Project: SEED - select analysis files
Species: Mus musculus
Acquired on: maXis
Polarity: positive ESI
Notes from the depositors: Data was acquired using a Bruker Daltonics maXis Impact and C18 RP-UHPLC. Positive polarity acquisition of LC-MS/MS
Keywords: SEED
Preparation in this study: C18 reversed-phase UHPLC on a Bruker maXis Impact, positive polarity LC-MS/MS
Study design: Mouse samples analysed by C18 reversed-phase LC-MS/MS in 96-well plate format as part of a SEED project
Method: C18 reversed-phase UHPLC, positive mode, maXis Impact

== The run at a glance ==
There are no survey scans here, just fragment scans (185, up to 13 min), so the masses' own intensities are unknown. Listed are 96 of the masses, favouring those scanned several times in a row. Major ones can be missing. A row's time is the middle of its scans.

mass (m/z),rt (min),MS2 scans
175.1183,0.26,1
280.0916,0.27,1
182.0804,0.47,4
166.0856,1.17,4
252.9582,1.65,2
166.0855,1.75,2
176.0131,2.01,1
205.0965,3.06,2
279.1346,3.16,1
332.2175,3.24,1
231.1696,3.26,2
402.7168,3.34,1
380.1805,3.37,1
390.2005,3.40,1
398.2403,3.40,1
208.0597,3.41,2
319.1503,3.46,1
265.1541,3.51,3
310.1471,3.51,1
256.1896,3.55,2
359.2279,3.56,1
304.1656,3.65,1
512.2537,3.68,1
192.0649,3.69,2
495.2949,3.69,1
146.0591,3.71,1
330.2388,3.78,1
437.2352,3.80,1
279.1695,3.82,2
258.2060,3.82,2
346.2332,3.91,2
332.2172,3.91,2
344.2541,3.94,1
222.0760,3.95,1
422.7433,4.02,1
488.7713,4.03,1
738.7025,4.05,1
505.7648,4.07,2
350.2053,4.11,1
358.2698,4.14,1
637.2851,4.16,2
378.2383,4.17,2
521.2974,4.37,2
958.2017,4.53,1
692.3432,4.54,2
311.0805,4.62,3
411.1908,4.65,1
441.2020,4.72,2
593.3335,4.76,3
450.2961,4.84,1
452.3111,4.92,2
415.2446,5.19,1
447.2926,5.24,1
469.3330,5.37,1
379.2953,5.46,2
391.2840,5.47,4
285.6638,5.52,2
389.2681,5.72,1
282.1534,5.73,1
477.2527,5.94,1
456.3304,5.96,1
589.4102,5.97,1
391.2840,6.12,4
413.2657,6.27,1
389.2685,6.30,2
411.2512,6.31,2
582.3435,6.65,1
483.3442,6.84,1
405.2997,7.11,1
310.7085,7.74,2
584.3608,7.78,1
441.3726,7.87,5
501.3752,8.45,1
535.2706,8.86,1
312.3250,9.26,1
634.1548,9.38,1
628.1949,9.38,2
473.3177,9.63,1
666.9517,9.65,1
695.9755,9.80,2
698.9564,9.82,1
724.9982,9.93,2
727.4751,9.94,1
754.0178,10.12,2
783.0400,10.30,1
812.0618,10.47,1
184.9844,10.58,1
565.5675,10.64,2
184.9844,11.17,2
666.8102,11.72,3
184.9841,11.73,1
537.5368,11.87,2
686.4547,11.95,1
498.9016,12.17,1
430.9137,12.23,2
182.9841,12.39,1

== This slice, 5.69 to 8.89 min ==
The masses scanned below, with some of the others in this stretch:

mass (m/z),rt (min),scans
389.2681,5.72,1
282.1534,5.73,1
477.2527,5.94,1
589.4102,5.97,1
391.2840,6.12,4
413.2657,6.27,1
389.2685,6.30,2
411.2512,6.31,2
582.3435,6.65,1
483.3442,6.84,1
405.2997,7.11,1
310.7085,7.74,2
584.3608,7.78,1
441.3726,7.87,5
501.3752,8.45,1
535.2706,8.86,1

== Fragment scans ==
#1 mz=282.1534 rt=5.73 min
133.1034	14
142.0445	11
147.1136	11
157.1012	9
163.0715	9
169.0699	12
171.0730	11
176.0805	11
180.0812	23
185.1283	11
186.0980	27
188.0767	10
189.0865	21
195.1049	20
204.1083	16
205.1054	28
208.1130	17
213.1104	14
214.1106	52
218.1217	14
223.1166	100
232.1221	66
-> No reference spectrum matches. No confident formula.

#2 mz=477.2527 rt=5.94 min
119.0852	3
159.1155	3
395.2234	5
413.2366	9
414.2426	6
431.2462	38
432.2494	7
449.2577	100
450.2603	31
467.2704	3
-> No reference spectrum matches. No confident formula. Precursor loses CO to 449.2577, CH2O2 to 431.2462.

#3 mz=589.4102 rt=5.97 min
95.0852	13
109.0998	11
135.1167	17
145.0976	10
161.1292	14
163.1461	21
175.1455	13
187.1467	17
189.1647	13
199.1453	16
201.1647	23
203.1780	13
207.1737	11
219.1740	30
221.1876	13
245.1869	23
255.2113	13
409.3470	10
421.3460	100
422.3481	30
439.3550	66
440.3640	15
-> Ion C35H57O7+, likely [M+H]+ of C35H56O7; structure open. (p = 0.76).
Peak formulas, by exact mass: 440.3640: C30H48O2+•; 439.3550: C30H47O2+; 421.3460: C30H45O+; 409.3470: C29H45O+; 255.2113: C19H27+; 221.1876: C15H25O+; 219.1740: C15H23O+; 207.1737: C14H23O+; 203.1780: C15H23+; 201.1647: C15H21+; 189.1647: C14H21+; 187.1467: C14H19+; 135.1167: C10H15+; 109.0998: C8H13+; 95.0852: C7H11+

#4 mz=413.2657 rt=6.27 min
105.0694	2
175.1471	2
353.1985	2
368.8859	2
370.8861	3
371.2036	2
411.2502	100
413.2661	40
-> The ion is C24H38NaO4+.

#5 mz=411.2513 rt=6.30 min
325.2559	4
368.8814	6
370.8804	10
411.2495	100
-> Best ion formula, uncertain: C24H36NaO4+.

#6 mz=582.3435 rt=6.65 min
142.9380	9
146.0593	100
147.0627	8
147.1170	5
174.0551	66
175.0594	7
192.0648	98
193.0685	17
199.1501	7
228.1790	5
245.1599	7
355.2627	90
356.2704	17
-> Best ion formula, uncertain: C34H48NO7+. A better scan would help confirm this. (p = 0.68).
Candidates for C34H47NO7 [M+H]+, with the chance of each: CC(CCC(=O)O)C1CCC2C3C(O)CC4CC(OC(=O)CC5C(=O)Nc6ccccc65)CCC4(C)C3CC(O)C12C (in silico): 0.14; none of these: 0.86
Peak formulas, by exact mass: 356.2704: C24H36O2+•; 355.2627: C24H35O2+; 192.0648: C10H10NO3+; 174.0551: C10H8NO2+; 147.1170: C11H15+; 146.0593: C9H8NO+

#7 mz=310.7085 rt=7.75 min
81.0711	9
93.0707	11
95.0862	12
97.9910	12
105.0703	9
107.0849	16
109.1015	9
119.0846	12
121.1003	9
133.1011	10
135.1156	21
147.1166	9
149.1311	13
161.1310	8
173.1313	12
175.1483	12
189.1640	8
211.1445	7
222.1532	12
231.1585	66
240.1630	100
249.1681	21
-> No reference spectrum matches. No confident formula. Fragments with one fitting formula: 109.1015 C8H13+, 107.0849 C8H11+, 105.0703 C8H9+, 95.0862 C7H11+, 93.0707 C7H9+.

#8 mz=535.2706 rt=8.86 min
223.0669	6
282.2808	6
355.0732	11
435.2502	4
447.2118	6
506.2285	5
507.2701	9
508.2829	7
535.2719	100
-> Reads as siloxane background ion. A better scan would help confirm this. (p = 0.90)

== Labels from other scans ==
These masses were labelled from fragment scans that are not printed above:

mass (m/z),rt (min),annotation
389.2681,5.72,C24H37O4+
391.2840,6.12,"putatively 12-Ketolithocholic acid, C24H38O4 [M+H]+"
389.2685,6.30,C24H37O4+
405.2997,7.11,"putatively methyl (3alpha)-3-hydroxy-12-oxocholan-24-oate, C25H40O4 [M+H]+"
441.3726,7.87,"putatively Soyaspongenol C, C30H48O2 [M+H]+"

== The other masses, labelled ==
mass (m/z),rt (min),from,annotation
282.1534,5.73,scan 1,unknown
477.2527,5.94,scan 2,unknown
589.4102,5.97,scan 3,probably C35H56O7 [M+H]+
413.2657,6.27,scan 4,probably C24H38NaO4+
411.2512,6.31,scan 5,tentatively C24H36NaO4+
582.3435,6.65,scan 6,tentatively C34H48NO7+
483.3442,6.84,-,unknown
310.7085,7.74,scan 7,unknown
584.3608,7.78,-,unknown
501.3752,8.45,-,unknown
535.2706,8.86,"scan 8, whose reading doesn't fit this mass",unknown